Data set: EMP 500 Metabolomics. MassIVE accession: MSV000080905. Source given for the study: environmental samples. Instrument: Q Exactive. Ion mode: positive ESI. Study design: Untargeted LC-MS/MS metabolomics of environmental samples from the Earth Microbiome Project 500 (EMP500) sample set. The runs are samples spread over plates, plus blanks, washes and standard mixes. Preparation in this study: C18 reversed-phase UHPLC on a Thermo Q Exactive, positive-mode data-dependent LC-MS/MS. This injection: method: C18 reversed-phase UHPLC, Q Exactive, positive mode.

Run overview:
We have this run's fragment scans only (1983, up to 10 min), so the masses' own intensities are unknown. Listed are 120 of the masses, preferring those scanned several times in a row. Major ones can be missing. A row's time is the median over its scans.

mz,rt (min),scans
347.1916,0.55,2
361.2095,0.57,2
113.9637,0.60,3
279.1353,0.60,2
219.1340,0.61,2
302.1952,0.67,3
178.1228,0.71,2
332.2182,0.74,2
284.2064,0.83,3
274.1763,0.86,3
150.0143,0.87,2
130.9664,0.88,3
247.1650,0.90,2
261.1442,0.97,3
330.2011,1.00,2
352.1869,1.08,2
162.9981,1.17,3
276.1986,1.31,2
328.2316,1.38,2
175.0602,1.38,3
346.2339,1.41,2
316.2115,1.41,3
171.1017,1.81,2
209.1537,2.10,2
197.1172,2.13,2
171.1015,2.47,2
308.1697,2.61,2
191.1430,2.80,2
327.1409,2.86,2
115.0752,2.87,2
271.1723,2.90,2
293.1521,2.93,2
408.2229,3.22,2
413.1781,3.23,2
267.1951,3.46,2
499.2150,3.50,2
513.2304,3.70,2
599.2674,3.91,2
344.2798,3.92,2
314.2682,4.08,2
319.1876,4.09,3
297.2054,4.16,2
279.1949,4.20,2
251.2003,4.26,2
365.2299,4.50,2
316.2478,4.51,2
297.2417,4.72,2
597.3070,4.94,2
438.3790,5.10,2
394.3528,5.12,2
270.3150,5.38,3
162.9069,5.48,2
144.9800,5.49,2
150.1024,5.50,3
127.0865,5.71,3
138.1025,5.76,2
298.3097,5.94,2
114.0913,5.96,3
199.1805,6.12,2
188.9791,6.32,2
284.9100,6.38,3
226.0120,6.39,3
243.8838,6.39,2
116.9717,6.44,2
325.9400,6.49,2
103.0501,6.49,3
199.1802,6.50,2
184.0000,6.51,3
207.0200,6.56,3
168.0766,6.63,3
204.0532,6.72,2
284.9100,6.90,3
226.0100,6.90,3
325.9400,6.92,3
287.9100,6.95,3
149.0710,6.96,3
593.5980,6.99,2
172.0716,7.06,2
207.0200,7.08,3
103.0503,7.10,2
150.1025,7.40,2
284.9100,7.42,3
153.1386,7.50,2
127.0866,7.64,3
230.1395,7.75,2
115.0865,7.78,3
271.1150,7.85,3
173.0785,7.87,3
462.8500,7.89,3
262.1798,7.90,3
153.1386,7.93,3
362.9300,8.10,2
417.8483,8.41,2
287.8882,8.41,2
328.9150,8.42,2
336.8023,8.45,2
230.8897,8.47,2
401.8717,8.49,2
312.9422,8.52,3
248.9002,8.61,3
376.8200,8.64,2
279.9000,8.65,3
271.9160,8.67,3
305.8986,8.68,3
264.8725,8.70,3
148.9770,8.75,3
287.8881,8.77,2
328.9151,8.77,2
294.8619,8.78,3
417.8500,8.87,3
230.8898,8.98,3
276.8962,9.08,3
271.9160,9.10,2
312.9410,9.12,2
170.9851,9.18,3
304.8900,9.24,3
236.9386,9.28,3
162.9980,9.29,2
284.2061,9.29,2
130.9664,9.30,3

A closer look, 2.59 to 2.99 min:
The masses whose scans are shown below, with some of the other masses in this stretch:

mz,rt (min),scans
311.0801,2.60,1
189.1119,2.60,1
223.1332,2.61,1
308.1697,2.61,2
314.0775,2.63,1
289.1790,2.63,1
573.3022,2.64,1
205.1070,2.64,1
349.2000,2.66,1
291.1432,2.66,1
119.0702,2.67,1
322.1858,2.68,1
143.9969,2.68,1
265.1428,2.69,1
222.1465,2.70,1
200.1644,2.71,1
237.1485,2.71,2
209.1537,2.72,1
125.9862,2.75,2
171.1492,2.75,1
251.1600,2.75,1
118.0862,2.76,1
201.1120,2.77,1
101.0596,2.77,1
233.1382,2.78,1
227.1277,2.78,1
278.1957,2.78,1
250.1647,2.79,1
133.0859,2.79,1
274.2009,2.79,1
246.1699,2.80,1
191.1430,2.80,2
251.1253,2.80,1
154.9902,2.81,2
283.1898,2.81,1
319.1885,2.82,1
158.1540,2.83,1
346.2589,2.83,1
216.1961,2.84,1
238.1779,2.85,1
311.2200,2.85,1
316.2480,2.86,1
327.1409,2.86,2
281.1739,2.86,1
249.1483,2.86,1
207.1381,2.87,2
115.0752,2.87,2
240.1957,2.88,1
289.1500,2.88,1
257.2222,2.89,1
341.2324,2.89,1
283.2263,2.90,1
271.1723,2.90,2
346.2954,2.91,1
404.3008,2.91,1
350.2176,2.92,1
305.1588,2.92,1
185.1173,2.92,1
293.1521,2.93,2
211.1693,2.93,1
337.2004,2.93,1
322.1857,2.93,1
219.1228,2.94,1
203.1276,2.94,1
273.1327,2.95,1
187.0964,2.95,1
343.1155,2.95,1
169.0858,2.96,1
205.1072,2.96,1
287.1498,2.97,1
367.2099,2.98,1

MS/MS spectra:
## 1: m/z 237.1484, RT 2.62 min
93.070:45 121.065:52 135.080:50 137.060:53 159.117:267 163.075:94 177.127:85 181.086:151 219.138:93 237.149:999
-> Composition C14H21O3+; not identified further.
Peak assignments:
93.070: C7H9+
121.065: C8H9O+
135.080: C9H11O+
137.060: C8H9O2+
159.117: C12H15+ (loss of C2H6O3)
163.075: C10H11O2+ (loss of C4H10O)
177.127: C12H17O+ (loss of C2H4O2)
181.086: C10H13O3+ (loss of C4H8)
219.138: C14H19O2+ (loss of H2O)
237.149: C14H21O3+ precursor

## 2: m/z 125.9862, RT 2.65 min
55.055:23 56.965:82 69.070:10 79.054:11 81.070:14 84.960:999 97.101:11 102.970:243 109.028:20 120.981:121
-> Reads as calcium adduct ion (CaC3H4NO2+).

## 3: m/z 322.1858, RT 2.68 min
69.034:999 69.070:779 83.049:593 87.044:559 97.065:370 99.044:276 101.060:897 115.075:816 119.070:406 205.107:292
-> Ion C14H28NO7+, likely [M+NH4]+ of C14H24O7; structure open.
Peak assignments:
69.034: C4H5O+
69.070: C5H9+
83.049: C5H7O+
87.044: C4H7O2+
97.065: C6H9O+
99.044: C5H7O2+
101.060: C5H9O2+
115.075: C6H11O2+
119.070: C5H11O3+
205.107: C9H17O5+

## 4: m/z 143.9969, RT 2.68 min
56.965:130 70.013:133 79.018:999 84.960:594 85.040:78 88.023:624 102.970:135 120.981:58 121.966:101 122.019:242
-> Fragments with one fitting formula: 79.018 C5H3O+. No formula scored well. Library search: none.

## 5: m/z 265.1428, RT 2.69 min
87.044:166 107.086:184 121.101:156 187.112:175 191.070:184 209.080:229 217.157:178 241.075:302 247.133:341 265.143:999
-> Ion C15H21O4+, likely [M+H]+ of C15H20O4; structure open.
Peak assignments:
87.044: C4H7O2+
107.086: C8H11+
121.101: C9H13+
187.112: C13H15O+ (loss of C2H6O3)
191.070: C11H11O3+ (loss of C4H10O)
209.080: C11H13O4+ (loss of C4H8)
247.133: C15H19O3+ (loss of H2O)
265.143: C15H21O4+ precursor

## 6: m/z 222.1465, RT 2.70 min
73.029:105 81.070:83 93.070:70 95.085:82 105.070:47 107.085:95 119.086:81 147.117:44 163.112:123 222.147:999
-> Composition C11H21NNaO2+; not identified further. This ion alone may not settle the call.
Peak assignments:
73.029: C3H5O2+
81.070: C6H9+
93.070: C7H9+
95.085: C7H11+
105.070: C8H9+
107.085: C8H11+
119.086: C9H11+
147.117: C11H15+
163.112: C11H15O+
222.147: C11H21NNaO2+ precursor

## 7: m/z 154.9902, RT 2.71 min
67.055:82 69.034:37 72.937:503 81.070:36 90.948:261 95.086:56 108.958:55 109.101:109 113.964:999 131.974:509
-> Reads as inorganic or metal-containing ion.

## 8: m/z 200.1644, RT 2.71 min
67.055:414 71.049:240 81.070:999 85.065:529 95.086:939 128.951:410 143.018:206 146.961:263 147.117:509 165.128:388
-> Composition C11H22NO2+; not identified further.
Peak assignments:
67.055: C5H7+
71.049: C4H7O+
81.070: C6H9+
85.065: C5H9O+
95.086: C7H11+
147.117: C11H15+ (loss of 2 H2O + NH3)
165.128: C11H17O+ (loss of H2O + NH3)

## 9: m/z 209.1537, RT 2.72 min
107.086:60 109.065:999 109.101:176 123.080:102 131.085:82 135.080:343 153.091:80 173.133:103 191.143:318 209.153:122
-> Composition C13H21O2+; not identified further.
Peak assignments:
107.086: C8H11+
109.065: C7H9O+
109.101: C8H13+
123.080: C8H11O+ (loss of C5H10O)
131.085: C10H11+
135.080: C9H11O+ (loss of C4H10O)
153.091: C9H13O2+ (loss of C4H8)
173.133: C13H17+ (loss of 2 H2O)
191.143: C13H19O+ (loss of H2O)
209.153: C13H21O2+ precursor

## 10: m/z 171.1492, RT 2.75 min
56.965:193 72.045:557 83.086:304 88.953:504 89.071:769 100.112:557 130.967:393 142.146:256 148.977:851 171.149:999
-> Ion C9H19N2O+, likely [M+H]+ of C9H18N2O; structure open.
Ranked candidates for C9H18N2O [M+H]+:
3-Cyclohexyl-1,1-dimethylurea, CN(C)C(=O)NC1CCCCC1 32%
1-Cyclohexyl-3-ethylurea, CCNC(=O)NC1CCCCC1 4%
not listed 64%
Peak assignments:
72.045: C3H6NO+ (loss of C6H13N)
83.086: C6H11+ (loss of C3H8N2O)
89.071: C3H9N2O+ (loss of C6H10)
100.112: C6H14N+ (loss of C3H5NO)
171.149: C9H19N2O+ precursor

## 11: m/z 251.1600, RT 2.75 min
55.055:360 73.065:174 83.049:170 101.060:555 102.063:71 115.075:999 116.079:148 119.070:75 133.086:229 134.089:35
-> Tentative composition C10H23N2O5+.
Peak assignments:
55.055: C4H7+
73.065: C4H9O+
83.049: C5H7O+
101.060: C5H9O2+
115.075: C6H11O2+
119.070: C5H11O3+
133.086: C6H13O3+

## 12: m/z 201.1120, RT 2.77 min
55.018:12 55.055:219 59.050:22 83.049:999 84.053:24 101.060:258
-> Composition C10H17O4+; not identified further.
Peak assignments:
55.055: C4H7+
83.049: C5H7O+
101.060: C5H9O2+

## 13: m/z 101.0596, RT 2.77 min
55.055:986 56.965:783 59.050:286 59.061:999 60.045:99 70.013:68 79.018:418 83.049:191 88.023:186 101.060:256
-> Ion C5H9O2+, likely [M+H]+ of C5H8O2; structure open. Some main peaks are unassigned, so the spectrum may be mixed.

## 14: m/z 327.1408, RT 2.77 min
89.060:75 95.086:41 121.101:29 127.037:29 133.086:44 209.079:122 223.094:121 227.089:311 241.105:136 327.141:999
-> Ion C14H24NaO7+, likely [M+Na]+ of C14H24O7; structure open.
Peak assignments:
89.060: C4H9O2+
95.086: C7H11+
121.101: C9H13+
127.037: C4H8NaO3+
133.086: C6H13O3+
209.079: C9H14NaO4+
223.094: C10H16NaO4+
227.089: C9H16NaO5+
241.105: C10H18NaO5+ (loss of C4H6O2)
327.141: C14H24NaO7+ precursor

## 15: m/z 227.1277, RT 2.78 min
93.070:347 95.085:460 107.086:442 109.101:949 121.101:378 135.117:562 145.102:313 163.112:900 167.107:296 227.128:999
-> Ion C12H19O4+, likely [M+H]+ of C12H18O4; structure open.
Peak assignments:
93.070: C7H9+
95.085: C7H11+
107.086: C8H11+
109.101: C8H13+
121.101: C9H13+
135.117: C10H15+ (loss of C2H4O4)
145.102: C11H13+
163.112: C11H15O+ (loss of CH2O2 + H2O)
167.107: C10H15O2+ (loss of C2H4O2)
227.128: C12H19O4+ precursor

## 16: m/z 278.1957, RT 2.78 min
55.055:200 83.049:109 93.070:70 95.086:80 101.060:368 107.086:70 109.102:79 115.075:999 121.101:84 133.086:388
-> Tentative composition C13H28NO5+. This ion alone may not settle the call.
Peak assignments:
55.055: C4H7+
83.049: C5H7O+
93.070: C7H9+
95.086: C7H11+
101.060: C5H9O2+
107.086: C8H11+
109.102: C8H13+
115.075: C6H11O2+
121.101: C9H13+
133.086: C6H13O3+

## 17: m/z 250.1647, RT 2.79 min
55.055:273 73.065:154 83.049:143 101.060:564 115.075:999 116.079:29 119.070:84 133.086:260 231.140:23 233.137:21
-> Composition C11H24NO5+; not identified further.
Peak assignments:
55.055: C4H7+
73.065: C4H9O+
83.049: C5H7O+
101.060: C5H9O2+
115.075: C6H11O2+
119.070: C5H11O3+
133.086: C6H13O3+

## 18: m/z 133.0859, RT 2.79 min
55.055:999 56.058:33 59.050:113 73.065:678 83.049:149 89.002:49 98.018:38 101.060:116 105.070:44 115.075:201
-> Composition C6H13O3+; not identified further.
Peak assignments:
55.055: C4H7+ (loss of C2H6O3)
59.050: C3H7O+ (loss of C3H6O2)
73.065: C4H9O+ (loss of C2H4O2)
83.049: C5H7O+
101.060: C5H9O2+ (loss of CH4O)
115.075: C6H11O2+ (loss of H2O)

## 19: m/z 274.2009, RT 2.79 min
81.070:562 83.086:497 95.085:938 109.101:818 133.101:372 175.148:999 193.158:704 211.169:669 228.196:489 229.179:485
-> Composition C14H28NO4+; not identified further.
Peak assignments:
81.070: C6H9+
83.086: C6H11+
95.085: C7H11+
109.101: C8H13+
133.101: C10H13+
175.148: C13H19+
193.158: C13H21O+
211.169: C13H23O2+ (loss of CH5NO2)
228.196: C13H26NO2+ (loss of CH2O2)
229.179: C13H25O3+ (loss of CH3NO)

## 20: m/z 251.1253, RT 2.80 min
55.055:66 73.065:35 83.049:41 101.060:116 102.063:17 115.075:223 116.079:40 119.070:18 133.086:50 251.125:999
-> Tentative composition C12H20NaO4+. This scan alone may not settle the call.
Peak assignments:
55.055: C4H7+
73.065: C4H9O+
83.049: C5H7O+
101.060: C5H9O2+
115.075: C6H11O2+
119.070: C5H11O3+
133.086: C6H13O3+
251.125: C12H20NaO4+ precursor

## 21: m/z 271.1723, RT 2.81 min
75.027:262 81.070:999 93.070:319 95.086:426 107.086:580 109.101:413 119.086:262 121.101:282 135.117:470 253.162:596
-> Composition C15H27O2S+; not identified further.
Peak assignments:
75.027: C3H7S+
81.070: C6H9+
93.070: C7H9+
95.086: C7H11+
107.086: C8H11+
109.101: C8H13+
119.086: C9H11+
121.101: C9H13+
135.117: C10H15+
253.162: C15H25OS+ (loss of H2O)

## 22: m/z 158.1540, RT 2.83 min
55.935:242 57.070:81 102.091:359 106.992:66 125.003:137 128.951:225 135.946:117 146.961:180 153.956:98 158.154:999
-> Ion C9H20NO+, likely [M+H]+ of C9H19NO; structure open.

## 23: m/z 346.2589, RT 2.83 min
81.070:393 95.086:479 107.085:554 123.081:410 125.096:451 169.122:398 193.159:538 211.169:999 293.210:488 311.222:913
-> Tentative composition C18H36NO5+.
Peak assignments:
81.070: C6H9+
95.086: C7H11+
107.085: C8H11+
123.081: C8H11O+
125.096: C8H13O+
169.122: C10H17O2+
211.169: C13H23O2+
293.210: C18H29O3+ (loss of 2 H2O + NH3)
311.222: C18H31O4+ (loss of H2O + NH3)

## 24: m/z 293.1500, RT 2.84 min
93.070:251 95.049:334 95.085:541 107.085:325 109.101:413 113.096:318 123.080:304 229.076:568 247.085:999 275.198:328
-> Fragments with one fitting formula: 109.101 C8H13+, 107.085 C8H11+, 95.085 C7H11+, 95.049 C6H7O+, 93.070 C7H9+. No formula scored well. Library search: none.

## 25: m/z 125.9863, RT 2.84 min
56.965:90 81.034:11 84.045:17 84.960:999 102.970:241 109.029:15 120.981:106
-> Reads as calcium adduct ion (CaC3H4NO2+).

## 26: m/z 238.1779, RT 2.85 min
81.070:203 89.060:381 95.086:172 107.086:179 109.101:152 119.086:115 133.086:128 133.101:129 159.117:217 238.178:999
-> Composition C12H25NNaO2+; not identified further. This ion alone may not settle the call.
Peak assignments:
81.070: C6H9+
95.086: C7H11+
107.086: C8H11+
109.101: C8H13+
119.086: C9H11+
133.101: C10H13+
238.178: C12H25NNaO2+ precursor

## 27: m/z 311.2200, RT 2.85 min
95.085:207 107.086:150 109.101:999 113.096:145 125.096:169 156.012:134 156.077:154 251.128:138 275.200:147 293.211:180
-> Tentative composition C18H31O4+.
Peak assignments:
95.085: C7H11+
107.086: C8H11+
109.101: C8H13+
113.096: C7H13O+
125.096: C8H13O+
275.200: C18H27O2+ (loss of 2 H2O)
293.211: C18H29O3+ (loss of H2O)

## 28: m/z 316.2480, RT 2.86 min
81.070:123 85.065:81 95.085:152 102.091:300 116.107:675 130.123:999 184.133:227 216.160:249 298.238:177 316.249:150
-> Tentative composition C17H34NO4+.
Peak assignments:
81.070: C6H9+
85.065: C5H9O+
95.085: C7H11+
102.091: C5H12NO+
116.107: C6H14NO+
130.123: C7H16NO+
184.133: C10H18NO2+
216.160: C11H22NO3+
298.238: C17H32NO3+ (loss of H2O)
316.249: C17H34NO4+ precursor

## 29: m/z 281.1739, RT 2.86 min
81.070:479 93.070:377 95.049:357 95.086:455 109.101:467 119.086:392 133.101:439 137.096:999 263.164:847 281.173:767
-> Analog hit: Jasmonic acid | CCC=CCC1C(=O)CCC1CC(=O)O | [M+H]+ | delta +70.0419 | +C4H6O. So [M+H]+ of C16H24O4. The scaffold is a hypothesis.
Peak assignments:
81.070: C6H9+
93.070: C7H9+
95.049: C6H7O+
95.086: C7H11+
109.101: C8H13+
119.086: C9H11+
133.101: C10H13+
137.096: C9H13O+
281.173: C16H25O4+ precursor

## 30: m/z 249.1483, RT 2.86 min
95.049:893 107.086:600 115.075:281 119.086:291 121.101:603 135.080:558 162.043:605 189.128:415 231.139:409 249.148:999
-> Ion C15H21O3+, likely [M+H]+ of C15H20O3; structure open. Class: Prenol lipids.
Peak assignments:
95.049: C6H7O+
107.086: C8H11+
115.075: C6H11O2+
119.086: C9H11+
121.101: C9H13+
135.080: C9H11O+
189.128: C13H17O+ (loss of C2H4O2)
231.139: C15H19O2+ (loss of H2O)
249.148: C15H21O3+ precursor

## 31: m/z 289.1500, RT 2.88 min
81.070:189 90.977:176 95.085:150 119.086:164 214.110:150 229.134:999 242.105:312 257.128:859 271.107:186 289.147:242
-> Fragments with one fitting formula: 81.070 C6H9+. No formula scored well. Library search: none.

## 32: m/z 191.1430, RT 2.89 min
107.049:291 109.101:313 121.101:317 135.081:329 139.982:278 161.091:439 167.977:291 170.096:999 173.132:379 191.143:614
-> Composition C13H19O+; not identified further.
Ranked candidates:
10-Isopropenyl-3,7-cyclodecadien-1-one, C=C(C)C1CC=CCCC=CCC1=O as [M+H]+ 14%
6,8-dimethyltricyclo[5.3.1.03,8]undec-5-en-2-one, CC1=CCC2C(=O)C3CCC2(C)C1C3 as [M+H]+ 6%
1,4,4,7a-tetramethyl-1,4,5,7a-tetrahydro-2H-inden-2-one, CC1C(=O)C=C2C(C)(C)CC=CC21C as [M+H]+ 5%
CC1=CC(=O)CC(C)(C)C1C=CC(C)O as [M+H-H2O]+ 4%
4-(2,6,6-Trimethylcyclohexa-1,3-dienyl)but-3-en-2-one, CC(=O)C=CC1=C(C)C=CCC1(C)C as [M+H]+ 4%
not listed 67%
Peak assignments:
107.049: C7H7O+ (loss of C6H12)
109.101: C8H13+ (loss of C5H6O)
121.101: C9H13+ (loss of C4H6O)
135.081: C9H11O+ (loss of C4H8)
173.132: C13H17+ (loss of H2O)
191.143: C13H19O+ precursor

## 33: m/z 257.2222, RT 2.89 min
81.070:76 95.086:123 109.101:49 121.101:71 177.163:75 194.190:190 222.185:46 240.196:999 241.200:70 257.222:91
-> Ion C14H29N2O2+, likely [M+H]+ of C14H28N2O2; structure open. Class: Fatty Acyls.
Ranked candidates:
tetradecanediamide, NC(=O)CCCCCCCCCCCCC(N)=O as [M+H]+ 44%
13-cyanotridecanoic acid, N#CCCCCCCCCCCCCC(=O)O as [M+NH4]+ 7%
not listed 49%
Peak assignments:
81.070: C6H9+
95.086: C7H11+
109.101: C8H13+
121.101: C9H13+
177.163: C13H21+
194.190: C13H24N+ (loss of CH5NO2)
222.185: C14H24NO+ (loss of H2O + NH3)
240.196: C14H26NO2+ (loss of NH3)
257.222: C14H29N2O2+ precursor

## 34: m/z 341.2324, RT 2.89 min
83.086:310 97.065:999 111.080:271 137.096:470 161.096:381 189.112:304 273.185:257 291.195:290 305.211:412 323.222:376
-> Tentatively the lipid FA 19:3;O3 (C19H32O5, [M+H]+).
Peak assignments:
83.086: C6H11+
97.065: C6H9O+
111.080: C7H11O+
137.096: C9H13O+
161.096: C11H13O+
189.112: C9H17O4+
273.185: C18H25O2+
291.195: C18H27O3+
305.211: C19H29O3+ (loss of 2 H2O)
323.222: C19H31O4+ (loss of H2O)

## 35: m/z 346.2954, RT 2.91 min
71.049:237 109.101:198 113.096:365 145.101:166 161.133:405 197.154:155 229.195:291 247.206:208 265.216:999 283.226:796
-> Ion C19H40NO4+, likely [M+NH4]+ of C19H36O4; structure open.
Peak assignments:
71.049: C4H7O+
109.101: C8H13+
113.096: C7H13O+
145.101: C11H13+
161.133: C12H17+
229.195: C17H25+
247.206: C17H27O+
265.216: C17H29O2+
283.226: C17H31O3+

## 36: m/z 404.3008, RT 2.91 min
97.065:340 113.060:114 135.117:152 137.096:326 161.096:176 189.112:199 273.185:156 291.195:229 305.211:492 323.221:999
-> Ion C21H42NO6+, likely [M+NH4]+ of C21H38O6; structure open.
Peak assignments:
97.065: C6H9O+
113.060: C6H9O2+
135.117: C10H15+
137.096: C9H13O+
161.096: C11H13O+
189.112: C9H17O4+
273.185: C18H25O2+
291.195: C18H27O3+
305.211: C19H29O3+
323.221: C19H31O4+

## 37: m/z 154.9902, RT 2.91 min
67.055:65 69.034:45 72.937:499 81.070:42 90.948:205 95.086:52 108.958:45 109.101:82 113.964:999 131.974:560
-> Reads as inorganic or metal-containing ion.

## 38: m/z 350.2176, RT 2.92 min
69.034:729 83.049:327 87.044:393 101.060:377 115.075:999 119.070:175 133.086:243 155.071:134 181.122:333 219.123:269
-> Ion C16H32NO7+, likely [M+NH4]+ of C16H28O7; structure open.
Peak assignments:
69.034: C4H5O+
83.049: C5H7O+
87.044: C4H7O2+
101.060: C5H9O2+
115.075: C6H11O2+
119.070: C5H11O3+
133.086: C6H13O3+
155.071: C8H11O3+
181.122: C11H17O2+
219.123: C10H19O5+

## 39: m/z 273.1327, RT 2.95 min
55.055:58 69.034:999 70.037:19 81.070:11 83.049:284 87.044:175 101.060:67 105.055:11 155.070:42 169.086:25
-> Ion C13H21O6+, likely [M+H]+ of C13H20O6; structure open.
Ranked candidates for C13H20O6 [M+H]+:
CC1CCC(=O)OC(C)CC(=O)OC(C)CC(=O)O1 (in silico) 15%
CC1CC(=O)OC(CCCC2OC(=O)CC(C)O2)O1 11%
CCC1CC(=O)OC(C)CC(=O)OC(C)CC(=O)O1 5%
C=C(C)C(=O)OCC(CO)(CO)COC(=O)C(=C)C 4%
not listed 65%
Peak assignments:
55.055: C4H7+
69.034: C4H5O+
83.049: C5H7O+
87.044: C4H7O2+
101.060: C5H9O2+
155.070: C8H11O3+

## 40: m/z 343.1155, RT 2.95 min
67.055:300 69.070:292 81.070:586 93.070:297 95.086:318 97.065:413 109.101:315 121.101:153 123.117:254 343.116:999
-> Ion C17H20NaO6+, likely [M+Na]+ of C17H20O6; structure open.
Peak assignments:
67.055: C5H7+
69.070: C5H9+
81.070: C6H9+
93.070: C7H9+
95.086: C7H11+
97.065: C6H9O+
109.101: C8H13+
121.101: C9H13+
123.117: C9H15+
343.116: C17H20NaO6+ precursor

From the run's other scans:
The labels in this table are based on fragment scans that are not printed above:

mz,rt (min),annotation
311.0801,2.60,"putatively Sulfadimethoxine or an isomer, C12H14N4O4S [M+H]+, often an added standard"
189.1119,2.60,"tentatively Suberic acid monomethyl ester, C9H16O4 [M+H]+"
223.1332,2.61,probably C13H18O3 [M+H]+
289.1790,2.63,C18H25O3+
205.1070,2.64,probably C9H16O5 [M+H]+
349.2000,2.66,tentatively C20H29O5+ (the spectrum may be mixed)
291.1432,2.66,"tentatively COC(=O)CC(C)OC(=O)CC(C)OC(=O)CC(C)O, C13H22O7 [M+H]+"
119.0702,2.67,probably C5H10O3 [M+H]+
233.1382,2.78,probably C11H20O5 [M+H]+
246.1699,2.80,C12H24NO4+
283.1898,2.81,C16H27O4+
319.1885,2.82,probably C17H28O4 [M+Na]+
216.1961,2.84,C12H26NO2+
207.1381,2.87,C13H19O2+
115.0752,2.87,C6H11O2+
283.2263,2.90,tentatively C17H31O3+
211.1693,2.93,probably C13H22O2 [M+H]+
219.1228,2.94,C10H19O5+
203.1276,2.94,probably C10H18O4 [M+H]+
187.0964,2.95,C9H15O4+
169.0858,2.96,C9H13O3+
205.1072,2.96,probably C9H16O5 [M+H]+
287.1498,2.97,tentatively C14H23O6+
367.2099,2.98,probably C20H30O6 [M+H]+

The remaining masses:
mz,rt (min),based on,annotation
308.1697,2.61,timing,probably [M+NH4]+ of the molecule that gives 291.1432 (tentatively COC(=O)CC(C)OC(=O)CC(C)OC(=O)CC(C)O)
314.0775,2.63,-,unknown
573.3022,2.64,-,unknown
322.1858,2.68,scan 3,probably C14H24O7 [M+NH4]+
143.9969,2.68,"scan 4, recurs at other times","unknown (perhaps background, or a peak's tail)"
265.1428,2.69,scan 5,probably C15H20O4 [M+H]+
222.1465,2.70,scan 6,probably C11H21NNaO2+
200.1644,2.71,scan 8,C11H22NO2+
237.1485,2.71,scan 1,C14H21O3+
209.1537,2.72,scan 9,C13H21O2+
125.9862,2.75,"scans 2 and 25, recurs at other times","probably a calcium adduct ion (perhaps background, or a peak's tail)"
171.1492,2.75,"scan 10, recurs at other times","probably C9H18N2O [M+H]+ (perhaps background, or a peak's tail)"
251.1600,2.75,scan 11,tentatively C10H23N2O5+
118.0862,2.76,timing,probably [M+NH4]+ of the molecule that gives 101.0596 (C5H8O2)
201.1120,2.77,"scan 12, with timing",probably [2M+H]+ of the molecule that gives 101.0596 (C5H8O2)
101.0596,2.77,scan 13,probably C5H8O2 [M+H]+ (the spectrum may be mixed)
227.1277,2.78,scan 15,probably C12H18O4 [M+H]+
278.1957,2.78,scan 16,tentatively C13H28NO5+
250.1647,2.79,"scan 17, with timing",probably [M+NH4]+ of the molecule that gives 233.1382 (C11H20O5)
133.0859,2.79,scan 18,C6H13O3+
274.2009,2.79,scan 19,C14H28NO4+
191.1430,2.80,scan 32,C13H19O+
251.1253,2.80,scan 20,tentatively C12H20NaO4+
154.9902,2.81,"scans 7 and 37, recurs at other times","probably an inorganic or metal-containing ion (perhaps background, or a peak's tail)"
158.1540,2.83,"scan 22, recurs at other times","probably C9H19NO [M+H]+ (perhaps background, or a peak's tail)"
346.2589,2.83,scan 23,tentatively C18H36NO5+
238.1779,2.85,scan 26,probably C12H25NNaO2+
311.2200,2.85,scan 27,tentatively C18H31O4+
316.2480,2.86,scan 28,tentatively C17H34NO4+
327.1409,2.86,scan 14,probably C14H24O7 [M+Na]+
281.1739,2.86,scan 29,probably C16H24O4 [M+H]+
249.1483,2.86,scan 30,probably C15H20O3 [M+H]+
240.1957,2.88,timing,probably [M+H-NH3]+ of the molecule that gives 257.2222 (C14H28N2O2)
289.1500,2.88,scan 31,unknown
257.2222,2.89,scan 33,probably C14H28N2O2 [M+H]+
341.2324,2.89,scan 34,"tentatively FA 19:3;O3, C19H32O5 [M+H]+"
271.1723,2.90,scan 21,C15H27O2S+
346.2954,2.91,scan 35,probably C19H36O4 [M+NH4]+
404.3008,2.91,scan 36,probably C21H38O6 [M+NH4]+
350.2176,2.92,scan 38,probably C16H28O7 [M+NH4]+
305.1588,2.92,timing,probably [M+H]+ of the molecule that gives 327.1409 (C14H24O7)
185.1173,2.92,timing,probably [M+H-H2O]+ of the molecule that gives 203.1276 (C10H18O4)
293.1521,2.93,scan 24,unknown
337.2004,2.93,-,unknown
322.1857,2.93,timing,probably [M+NH4]+ of the molecule that gives 327.1409 (C14H24O7)
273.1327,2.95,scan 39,probably C13H20O6 [M+H]+
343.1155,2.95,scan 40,probably C17H20O6 [M+Na]+

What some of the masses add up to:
- At 2.66 min, 2 masses probably come from one molecule, tentatively COC(=O)CC(C)OC(=O)CC(C)OC(=O)CC(C)O (C13H22O7): 291.1432 [M+H]+ and 308.1697 [M+NH4]+.
- At 2.77 min, 3 masses probably come from one molecule, C5H8O2: 101.0596 [M+H]+, 118.0862 [M+NH4]+ and 201.1120 [2M+H]+.
- At 2.78 min, 2 masses probably come from one molecule, C11H20O5: 233.1382 [M+H]+ and 250.1647 [M+NH4]+.
- At 2.86 min, 3 masses probably come from one molecule, C14H24O7: 327.1409 [M+Na]+, 305.1588 [M+H]+ and 322.1857 [M+NH4]+.
- At 2.89 min, 2 masses probably come from one molecule, C14H28N2O2: 257.2222 [M+H]+ and 240.1957 [M+H-NH3]+.
- At 2.94 min, 2 masses probably come from one molecule, C10H18O4: 203.1276 [M+H]+ and 185.1173 [M+H-H2O]+.